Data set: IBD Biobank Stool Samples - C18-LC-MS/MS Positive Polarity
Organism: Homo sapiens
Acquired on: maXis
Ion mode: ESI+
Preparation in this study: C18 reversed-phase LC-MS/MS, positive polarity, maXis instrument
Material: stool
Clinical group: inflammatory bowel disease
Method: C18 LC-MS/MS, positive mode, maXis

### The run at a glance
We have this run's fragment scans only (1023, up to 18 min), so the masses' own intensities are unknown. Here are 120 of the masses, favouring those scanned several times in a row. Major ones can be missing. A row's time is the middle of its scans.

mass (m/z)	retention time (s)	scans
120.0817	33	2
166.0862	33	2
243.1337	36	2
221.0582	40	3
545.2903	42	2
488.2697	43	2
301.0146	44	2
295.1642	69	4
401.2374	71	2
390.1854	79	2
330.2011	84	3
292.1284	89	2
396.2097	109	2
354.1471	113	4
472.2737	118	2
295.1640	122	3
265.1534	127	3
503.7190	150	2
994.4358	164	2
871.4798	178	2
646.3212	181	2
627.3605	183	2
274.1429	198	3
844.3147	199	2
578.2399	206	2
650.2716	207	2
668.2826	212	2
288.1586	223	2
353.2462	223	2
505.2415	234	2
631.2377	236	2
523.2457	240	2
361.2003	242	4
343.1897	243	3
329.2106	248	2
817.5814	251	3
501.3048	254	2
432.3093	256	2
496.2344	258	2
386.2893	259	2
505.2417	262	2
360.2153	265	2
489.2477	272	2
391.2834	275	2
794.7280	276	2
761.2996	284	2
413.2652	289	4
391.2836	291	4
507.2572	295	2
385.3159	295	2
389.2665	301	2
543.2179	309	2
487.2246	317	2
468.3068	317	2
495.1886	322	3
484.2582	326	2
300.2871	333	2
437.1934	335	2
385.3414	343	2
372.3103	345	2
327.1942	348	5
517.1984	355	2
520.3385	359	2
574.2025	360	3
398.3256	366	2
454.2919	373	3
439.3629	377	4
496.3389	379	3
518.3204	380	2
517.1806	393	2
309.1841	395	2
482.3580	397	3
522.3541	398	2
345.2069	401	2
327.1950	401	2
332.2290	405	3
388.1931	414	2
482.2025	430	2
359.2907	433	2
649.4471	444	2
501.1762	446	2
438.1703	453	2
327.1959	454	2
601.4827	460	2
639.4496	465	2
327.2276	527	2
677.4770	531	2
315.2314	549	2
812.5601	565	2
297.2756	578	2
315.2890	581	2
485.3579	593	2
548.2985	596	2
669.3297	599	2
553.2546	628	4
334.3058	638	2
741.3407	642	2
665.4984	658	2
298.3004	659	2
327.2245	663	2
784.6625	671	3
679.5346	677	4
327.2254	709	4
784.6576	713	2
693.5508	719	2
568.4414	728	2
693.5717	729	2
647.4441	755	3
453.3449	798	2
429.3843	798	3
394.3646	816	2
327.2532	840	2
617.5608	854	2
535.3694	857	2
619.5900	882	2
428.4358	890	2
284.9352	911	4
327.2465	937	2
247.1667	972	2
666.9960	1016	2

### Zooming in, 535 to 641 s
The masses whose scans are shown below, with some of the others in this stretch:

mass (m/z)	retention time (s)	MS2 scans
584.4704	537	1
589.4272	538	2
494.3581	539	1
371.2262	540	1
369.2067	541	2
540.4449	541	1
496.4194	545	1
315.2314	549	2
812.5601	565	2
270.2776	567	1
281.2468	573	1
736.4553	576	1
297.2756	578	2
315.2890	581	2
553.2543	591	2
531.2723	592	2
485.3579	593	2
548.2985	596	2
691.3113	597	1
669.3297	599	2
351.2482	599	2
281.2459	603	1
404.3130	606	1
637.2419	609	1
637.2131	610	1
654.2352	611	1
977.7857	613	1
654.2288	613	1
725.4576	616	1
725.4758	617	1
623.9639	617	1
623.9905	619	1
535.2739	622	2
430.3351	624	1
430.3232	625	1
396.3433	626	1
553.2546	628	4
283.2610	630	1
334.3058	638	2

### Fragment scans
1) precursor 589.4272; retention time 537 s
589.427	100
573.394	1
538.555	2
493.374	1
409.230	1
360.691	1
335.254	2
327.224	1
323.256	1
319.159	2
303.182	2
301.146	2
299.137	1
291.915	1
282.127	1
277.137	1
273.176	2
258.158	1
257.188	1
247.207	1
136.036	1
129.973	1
Ion formula probably C30H62NaO9+. This ion alone may not settle the call.

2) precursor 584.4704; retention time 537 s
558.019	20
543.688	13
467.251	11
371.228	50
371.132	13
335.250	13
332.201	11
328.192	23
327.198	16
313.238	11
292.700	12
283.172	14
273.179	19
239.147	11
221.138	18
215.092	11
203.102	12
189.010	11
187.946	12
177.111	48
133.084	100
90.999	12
[M+NH4]+ of C30H62O9; a weak lead is CCCCCCCCCCCCCCOCCOCCOCCOCCOCCOCCOCCOCCO or something close to it. Estimated probability 0.68.
Assigned peaks:
  371.228 C16H35O9+
  327.198 C14H31O8+
  313.238 C21H31NO+•
  283.172 C12H27O7+
  239.147 C10H23O6+
  221.138 C10H21O5+
  177.111 C8H17O4+
  133.084 C6H13O3+

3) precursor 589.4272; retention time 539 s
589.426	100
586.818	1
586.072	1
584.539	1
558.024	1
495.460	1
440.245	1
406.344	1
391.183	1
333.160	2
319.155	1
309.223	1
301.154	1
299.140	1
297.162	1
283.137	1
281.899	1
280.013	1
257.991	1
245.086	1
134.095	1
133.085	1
Elutes with scan 2, and the two masses fit one molecule, C30H62O9, as [M+NH4]+ there and [M+Na]+ here. So this ion is probably C30H62NaO9+.

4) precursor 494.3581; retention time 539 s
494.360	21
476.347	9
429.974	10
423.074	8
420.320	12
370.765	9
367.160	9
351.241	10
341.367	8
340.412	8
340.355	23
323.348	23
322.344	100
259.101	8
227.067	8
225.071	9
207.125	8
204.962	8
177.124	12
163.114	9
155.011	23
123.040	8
Likely the lipid LPE O-20:1 (C25H52NO6P, [M+H]+). Estimated probability 0.74.
Assigned peaks:
  494.360 precursor
  476.347 C25H51NO5P+ (loss of H2O)
  420.320 C22H47NO4P+ (loss of C3H6O2)
  340.355 C22H46NO+
  322.344 C22H44N+
  227.067 C7H16O6P+

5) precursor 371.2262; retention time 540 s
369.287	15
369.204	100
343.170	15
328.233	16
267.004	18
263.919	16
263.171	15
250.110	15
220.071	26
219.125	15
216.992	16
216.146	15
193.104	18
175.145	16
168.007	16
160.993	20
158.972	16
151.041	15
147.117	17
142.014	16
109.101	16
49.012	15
Ion formula probably C16H35O9+. May be an in-source fragment. Some main peaks are unassigned, so the spectrum may be mixed.

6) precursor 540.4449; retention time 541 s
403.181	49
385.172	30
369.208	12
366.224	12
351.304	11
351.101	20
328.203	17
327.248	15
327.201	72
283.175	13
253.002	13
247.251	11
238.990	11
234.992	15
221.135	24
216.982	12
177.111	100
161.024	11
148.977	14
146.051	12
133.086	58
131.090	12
C28H62NO8+; most likely C28H58O8 as [M+NH4]+. No structure assigned. Some main peaks are unassigned, so the spectrum may be mixed.

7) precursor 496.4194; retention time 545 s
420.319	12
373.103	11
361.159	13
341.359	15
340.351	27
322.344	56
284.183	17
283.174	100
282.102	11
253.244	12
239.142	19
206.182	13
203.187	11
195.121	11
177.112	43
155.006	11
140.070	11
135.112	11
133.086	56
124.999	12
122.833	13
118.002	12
C26H58NO7+; most likely C26H54O7 as [M+NH4]+. No structure assigned.

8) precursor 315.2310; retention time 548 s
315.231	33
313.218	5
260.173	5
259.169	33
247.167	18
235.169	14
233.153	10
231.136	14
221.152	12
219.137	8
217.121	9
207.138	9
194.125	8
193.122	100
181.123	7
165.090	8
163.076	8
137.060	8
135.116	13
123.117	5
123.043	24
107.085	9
C21H31O2+; most likely C21H30O2 as [M+H]+. No structure assigned. Estimated probability 0.97.
Structure candidates for C21H30O2 [M+H]+, most likely first:
  Cannabidiol, C=C(C)C1CCC(C)=CC1c1c(O)cc(CCCCC)cc1O 17%
  delta9-Tetrahydrocannabinol, CCCCCc1cc(O)c2c(c1)OC(C)(C)C1CCC(C)=CC21 15%
  Abnormal cannabidiol, C=C(C)C1CCC(C)=CC1c1c(O)cc(O)cc1CCCCC 8%
  Isotetrahydrocannabinol, C=C(C)C1CCC2(C)CC1c1c(O)cc(CCCCC)cc1O2 6%
  CC=CC1CCC(C)=CC1c1c(O)cc(CCCCC)cc1O 4%
  other 50%
Assigned peaks:
  315.231 precursor
  259.169 C17H23O2+ (loss of C4H8)
  247.167 C16H23O2+ (loss of C5H8)
  235.169 C15H23O2+ (loss of C6H8)
  233.153 C15H21O2+ (loss of C6H10)
  231.136 C15H19O2+ (loss of C6H12)
  221.152 C14H21O2+ (loss of C7H10)
  219.137 C14H19O2+ (loss of C7H12)
  217.121 C14H17O2+ (loss of C7H14)
  207.138 C13H19O2+
  193.122 C12H17O2+
  165.090 C10H13O2+
  163.076 C10H11O2+
  137.060 C8H9O2+
  135.116 C10H15+
  123.117 C9H15+
  123.043 C7H7O2+
  107.085 C8H11+

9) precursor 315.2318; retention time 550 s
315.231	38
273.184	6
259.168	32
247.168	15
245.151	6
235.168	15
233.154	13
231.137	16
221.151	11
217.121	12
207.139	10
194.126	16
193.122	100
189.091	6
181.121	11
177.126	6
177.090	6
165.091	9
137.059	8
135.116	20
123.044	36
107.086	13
C21H31O2+; most likely C21H30O2 as [M+H]+. No structure assigned. Estimated probability 0.98.
Structure candidates for C21H30O2 [M+H]+, most likely first:
  Cannabidiol, C=C(C)C1CCC(C)=CC1c1c(O)cc(CCCCC)cc1O 17%
  delta9-Tetrahydrocannabinol, CCCCCc1cc(O)c2c(c1)OC(C)(C)C1CCC(C)=CC21 15%
  Abnormal cannabidiol, C=C(C)C1CCC(C)=CC1c1c(O)cc(O)cc1CCCCC 8%
  Isotetrahydrocannabinol, C=C(C)C1CCC2(C)CC1c1c(O)cc(CCCCC)cc1O2 6%
  CC=CC1CCC(C)=CC1c1c(O)cc(CCCCC)cc1O 4%
  other 50%
Assigned peaks:
  315.231 precursor
  273.184 C18H25O2+ (loss of C3H6)
  259.168 C17H23O2+ (loss of C4H8)
  247.168 C16H23O2+ (loss of C5H8)
  245.151 C16H21O2+ (loss of C5H10)
  235.168 C15H23O2+ (loss of C6H8)
  233.154 C15H21O2+ (loss of C6H10)
  231.137 C15H19O2+ (loss of C6H12)
  221.151 C14H21O2+ (loss of C7H10)
  217.121 C14H17O2+ (loss of C7H14)
  193.122 C12H17O2+
  189.091 C12H13O2+
  181.121 C11H17O2+
  177.126 C12H17O+
  177.090 C11H13O2+
  165.091 C10H13O2+
  137.059 C8H9O2+
  135.116 C10H15+
  123.044 C7H7O2+
  107.086 C8H11+

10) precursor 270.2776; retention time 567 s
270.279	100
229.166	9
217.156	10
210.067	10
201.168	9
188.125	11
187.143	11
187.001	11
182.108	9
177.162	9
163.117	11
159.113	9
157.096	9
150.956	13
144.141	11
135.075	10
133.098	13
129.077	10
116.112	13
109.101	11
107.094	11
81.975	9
Ion formula probably C17H36NO+. A better scan would help confirm this. Some main peaks are unassigned, so the spectrum may be mixed.

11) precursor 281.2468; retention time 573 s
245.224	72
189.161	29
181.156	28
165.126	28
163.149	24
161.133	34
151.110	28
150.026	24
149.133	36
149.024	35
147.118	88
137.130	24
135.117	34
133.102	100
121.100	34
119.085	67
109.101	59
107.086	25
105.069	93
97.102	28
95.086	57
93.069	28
C18H33O2+; most likely C18H32O2 as [M+H]+. No structure assigned. Estimated probability 0.78.
Assigned peaks:
  245.224 C18H29+ (loss of 2 H2O)
  165.126 C11H17O+
  151.110 C10H15O+
  135.117 C10H15+
  133.102 C10H13+
  121.100 C9H13+
  119.085 C9H11+
  109.101 C8H13+
  105.069 C8H9+
  95.086 C7H11+
  93.069 C7H9+

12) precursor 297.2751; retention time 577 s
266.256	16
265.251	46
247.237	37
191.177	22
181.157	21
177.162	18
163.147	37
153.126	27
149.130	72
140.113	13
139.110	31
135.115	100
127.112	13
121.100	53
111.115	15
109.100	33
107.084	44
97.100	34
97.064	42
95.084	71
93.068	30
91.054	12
A weak lead: FA 18:1 methyl ester, C19H36O2, [M+H]+. Estimated probability 0.55.
Assigned peaks:
  265.251 C18H33O+ (loss of CH4O)
  181.157 C12H21O+
  163.147 C12H19+
  153.126 C10H17O+
  135.115 C10H15+
  127.112 C8H15O+
  121.100 C9H13+
  111.115 C8H15+
  109.100 C8H13+
  107.084 C8H11+
  97.100 C7H13+
  97.064 C6H9O+
  95.084 C7H11+
  93.068 C7H9+
  91.054 C7H7+

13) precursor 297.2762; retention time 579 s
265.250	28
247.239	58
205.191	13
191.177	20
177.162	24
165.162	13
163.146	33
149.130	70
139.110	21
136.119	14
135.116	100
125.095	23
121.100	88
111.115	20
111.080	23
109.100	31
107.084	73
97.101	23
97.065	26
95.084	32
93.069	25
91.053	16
A weak lead: FA 18:1 methyl ester, C19H36O2, [M+H]+. Estimated probability 0.57.
Assigned peaks:
  265.250 C18H33O+ (loss of CH4O)
  247.239 C18H31+
  163.146 C12H19+
  139.110 C9H15O+
  135.116 C10H15+
  125.095 C8H13O+
  121.100 C9H13+
  111.115 C8H15+
  111.080 C7H11O+
  109.100 C8H13+
  107.084 C8H11+
  97.101 C7H13+
  97.065 C6H9O+
  95.084 C7H11+
  93.069 C7H9+
  91.053 C7H7+

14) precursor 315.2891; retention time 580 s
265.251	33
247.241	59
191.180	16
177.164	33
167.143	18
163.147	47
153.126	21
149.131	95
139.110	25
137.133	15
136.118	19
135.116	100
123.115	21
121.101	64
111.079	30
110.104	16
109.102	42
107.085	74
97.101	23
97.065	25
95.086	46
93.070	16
C19H39O3+; most likely C19H38O3 as [M+H]+. No structure assigned. Estimated probability 0.98. Likely class: Fatty Acyls.
Assigned peaks:
  265.251 C18H33O+
  247.241 C18H31+
  167.143 C11H19O+
  163.147 C12H19+
  153.126 C10H17O+
  149.131 C11H17+
  139.110 C9H15O+
  135.116 C10H15+
  123.115 C9H15+
  121.101 C9H13+
  111.079 C7H11O+
  109.102 C8H13+
  107.085 C8H11+
  97.101 C7H13+
  97.065 C6H9O+
  93.070 C7H9+

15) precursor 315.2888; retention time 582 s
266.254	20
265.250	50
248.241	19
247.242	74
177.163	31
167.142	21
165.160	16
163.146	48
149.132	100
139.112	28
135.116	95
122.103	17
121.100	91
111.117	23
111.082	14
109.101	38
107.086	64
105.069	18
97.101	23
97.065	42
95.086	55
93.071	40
C19H39O3+; most likely C19H38O3 as [M+H]+. No structure assigned. Estimated probability 0.97. Likely class: Fatty Acyls.
Assigned peaks:
  265.250 C18H33O+
  247.242 C18H31+
  167.142 C11H19O+
  163.146 C12H19+
  149.132 C11H17+
  139.112 C9H15O+
  135.116 C10H15+
  121.100 C9H13+
  111.117 C8H15+
  109.101 C8H13+
  107.086 C8H11+
  105.069 C8H9+
  97.101 C7H13+
  97.065 C6H9O+
  95.086 C7H11+

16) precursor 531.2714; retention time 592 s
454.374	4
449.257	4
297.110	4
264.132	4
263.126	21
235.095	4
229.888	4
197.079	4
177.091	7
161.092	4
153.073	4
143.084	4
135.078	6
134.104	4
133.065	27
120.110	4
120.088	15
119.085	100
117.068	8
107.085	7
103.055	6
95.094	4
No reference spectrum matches. Formula: undetermined. Low-mass fragments fit 119.085 C9H11+, 107.085 C8H11+, 103.055 C8H7+.

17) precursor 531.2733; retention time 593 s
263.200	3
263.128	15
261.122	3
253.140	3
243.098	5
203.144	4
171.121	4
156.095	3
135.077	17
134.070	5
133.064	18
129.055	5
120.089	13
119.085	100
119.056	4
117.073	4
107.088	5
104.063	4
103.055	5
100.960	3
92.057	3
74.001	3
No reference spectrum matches. Formula: undetermined. Low-mass fragments fit 129.055 C6H9O3+, 119.085 C9H11+.

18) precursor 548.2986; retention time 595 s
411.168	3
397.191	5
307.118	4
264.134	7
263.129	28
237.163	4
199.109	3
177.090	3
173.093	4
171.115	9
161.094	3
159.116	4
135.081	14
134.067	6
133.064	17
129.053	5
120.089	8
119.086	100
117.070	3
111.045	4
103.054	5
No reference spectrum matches. Formula: undetermined. Low-mass fragments fit 119.086 C9H11+.

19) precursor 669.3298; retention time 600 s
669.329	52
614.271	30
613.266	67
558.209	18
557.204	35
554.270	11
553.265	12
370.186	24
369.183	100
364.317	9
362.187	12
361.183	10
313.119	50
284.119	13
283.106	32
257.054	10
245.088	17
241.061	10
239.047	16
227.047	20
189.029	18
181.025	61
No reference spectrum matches. Ranked ion formulas (unconfirmed): C41H46N2NaO5+, score 0.18. Precursor loses C4H8 to 613.266.

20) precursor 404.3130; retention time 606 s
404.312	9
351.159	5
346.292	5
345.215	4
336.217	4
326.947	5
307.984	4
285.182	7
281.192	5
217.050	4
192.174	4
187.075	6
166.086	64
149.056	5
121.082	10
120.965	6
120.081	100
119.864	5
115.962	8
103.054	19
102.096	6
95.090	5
[M+H]+ of C25H41NO3; probably Phe-C16:0, CCCCCCCCCCCCCCCC(=O)NC(Cc1ccccc1)C(=O)O or a near isomer. Estimated probability 0.74. Likely class: Carboxylic acids and derivatives.
Structure candidates for C25H41NO3 [M+H]+, most likely first:
  Phe-C16:0, CCCCCCCCCCCCCCCC(=O)NC(Cc1ccccc1)C(=O)O 45%
  other 55%
Assigned peaks:
  404.312 precursor
  192.174 C13H22N+
  187.075 C12H11O2+
  166.086 C9H12NO2+
  120.081 C8H10N+
  103.054 C8H7+

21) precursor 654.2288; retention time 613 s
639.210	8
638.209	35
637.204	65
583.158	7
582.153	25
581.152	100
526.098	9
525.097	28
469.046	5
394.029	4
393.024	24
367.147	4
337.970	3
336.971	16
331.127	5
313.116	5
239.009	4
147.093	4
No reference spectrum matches. Ranked ion formulas (unconfirmed): C32H36N3O12+, score 0.26.

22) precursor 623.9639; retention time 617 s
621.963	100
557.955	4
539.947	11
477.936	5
Reads as inorganic or metal-containing ion. Estimated probability 0.80.

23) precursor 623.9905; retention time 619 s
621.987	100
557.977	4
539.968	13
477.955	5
Reads as inorganic or metal-containing ion. Estimated probability 0.80.

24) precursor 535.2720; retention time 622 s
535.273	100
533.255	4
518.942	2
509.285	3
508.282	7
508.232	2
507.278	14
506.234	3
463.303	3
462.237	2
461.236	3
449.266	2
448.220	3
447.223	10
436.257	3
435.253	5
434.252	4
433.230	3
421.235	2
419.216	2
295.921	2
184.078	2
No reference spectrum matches. Formula: undetermined. Precursor loses CO to 507.278.

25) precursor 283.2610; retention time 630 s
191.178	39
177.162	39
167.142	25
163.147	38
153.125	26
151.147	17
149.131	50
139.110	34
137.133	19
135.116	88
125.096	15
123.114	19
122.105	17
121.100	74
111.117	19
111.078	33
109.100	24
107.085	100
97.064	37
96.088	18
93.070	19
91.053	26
C18H35O2+; most likely C18H34O2 as [M+H]+. No structure assigned. Estimated probability 0.90.
Assigned peaks:
  167.142 C11H19O+
  151.147 C11H19+
  149.131 C11H17+
  139.110 C9H15O+
  135.116 C10H15+
  125.096 C8H13O+
  121.100 C9H13+
  111.117 C8H15+
  109.100 C8H13+
  107.085 C8H11+
  97.064 C6H9O+
  93.070 C7H9+
  91.053 C7H7+

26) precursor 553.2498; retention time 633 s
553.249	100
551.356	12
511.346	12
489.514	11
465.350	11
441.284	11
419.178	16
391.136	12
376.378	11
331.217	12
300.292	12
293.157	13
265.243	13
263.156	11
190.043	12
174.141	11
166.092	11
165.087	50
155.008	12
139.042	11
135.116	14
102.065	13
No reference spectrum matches. Formula: undetermined. Low-mass fragments fit 135.116 C10H15+, 102.065 C3H8N3O+.

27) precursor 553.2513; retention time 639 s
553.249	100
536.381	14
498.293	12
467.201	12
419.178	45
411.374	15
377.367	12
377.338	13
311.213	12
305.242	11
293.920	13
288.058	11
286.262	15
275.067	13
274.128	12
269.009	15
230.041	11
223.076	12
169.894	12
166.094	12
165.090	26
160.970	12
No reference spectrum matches. Formula: undetermined.

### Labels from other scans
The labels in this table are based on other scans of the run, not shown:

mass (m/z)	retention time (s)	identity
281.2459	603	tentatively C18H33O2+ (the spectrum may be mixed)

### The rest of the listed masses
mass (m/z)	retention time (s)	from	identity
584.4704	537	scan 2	tentatively CCCCCCCCCCCCCCOCCOCCOCCOCCOCCOCCOCCOCCO or an isomer, C30H62O9 [M+NH4]+, usually a lab contaminant
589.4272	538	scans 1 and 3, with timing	probably [M+Na]+ of the molecule that gives 584.4704 (tentatively CCCCCCCCCCCCCCOCCOCCOCCOCCOCCOCCOCCOCCO or an isomer), usually a lab contaminant
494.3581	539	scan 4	likely LPE O-20:1, C25H52NO6P [M+H]+
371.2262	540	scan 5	tentatively C16H35O9+ (the spectrum may be mixed)
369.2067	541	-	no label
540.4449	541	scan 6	probably C28H58O8 [M+NH4]+ (the spectrum may be mixed)
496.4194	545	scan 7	probably C26H54O7 [M+NH4]+
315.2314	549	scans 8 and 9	probably C21H30O2 [M+H]+
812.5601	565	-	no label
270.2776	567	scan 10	tentatively C17H36NO+ (the spectrum may be mixed)
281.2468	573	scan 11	probably C18H32O2 [M+H]+
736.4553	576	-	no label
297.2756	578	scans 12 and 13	tentatively FA 18:1 methyl ester, C19H36O2 [M+H]+
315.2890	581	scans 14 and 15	probably C19H38O3 [M+H]+
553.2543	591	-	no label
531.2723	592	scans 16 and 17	no label
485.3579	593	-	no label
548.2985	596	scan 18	no label
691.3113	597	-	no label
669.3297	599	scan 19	no label
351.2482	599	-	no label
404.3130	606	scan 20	likely Phe-C16:0 or an isomer, C25H41NO3 [M+H]+
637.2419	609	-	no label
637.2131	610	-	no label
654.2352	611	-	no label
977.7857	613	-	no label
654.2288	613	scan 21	no label
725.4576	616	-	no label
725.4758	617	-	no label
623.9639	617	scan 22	probably an inorganic or metal-containing ion
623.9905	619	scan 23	probably an inorganic or metal-containing ion
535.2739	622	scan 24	no label
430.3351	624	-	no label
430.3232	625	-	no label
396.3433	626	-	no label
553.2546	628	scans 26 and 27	no label
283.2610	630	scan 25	probably C18H34O2 [M+H]+
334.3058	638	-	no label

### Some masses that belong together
- At 537 s, 2 masses probably come from one molecule, tentatively CCCCCCCCCCCCCCOCCOCCOCCOCCOCCOCCOCCOCCO or an isomer (C30H62O9), usually a lab contaminant: 584.4704 [M+NH4]+ and 589.4272 [M+Na]+.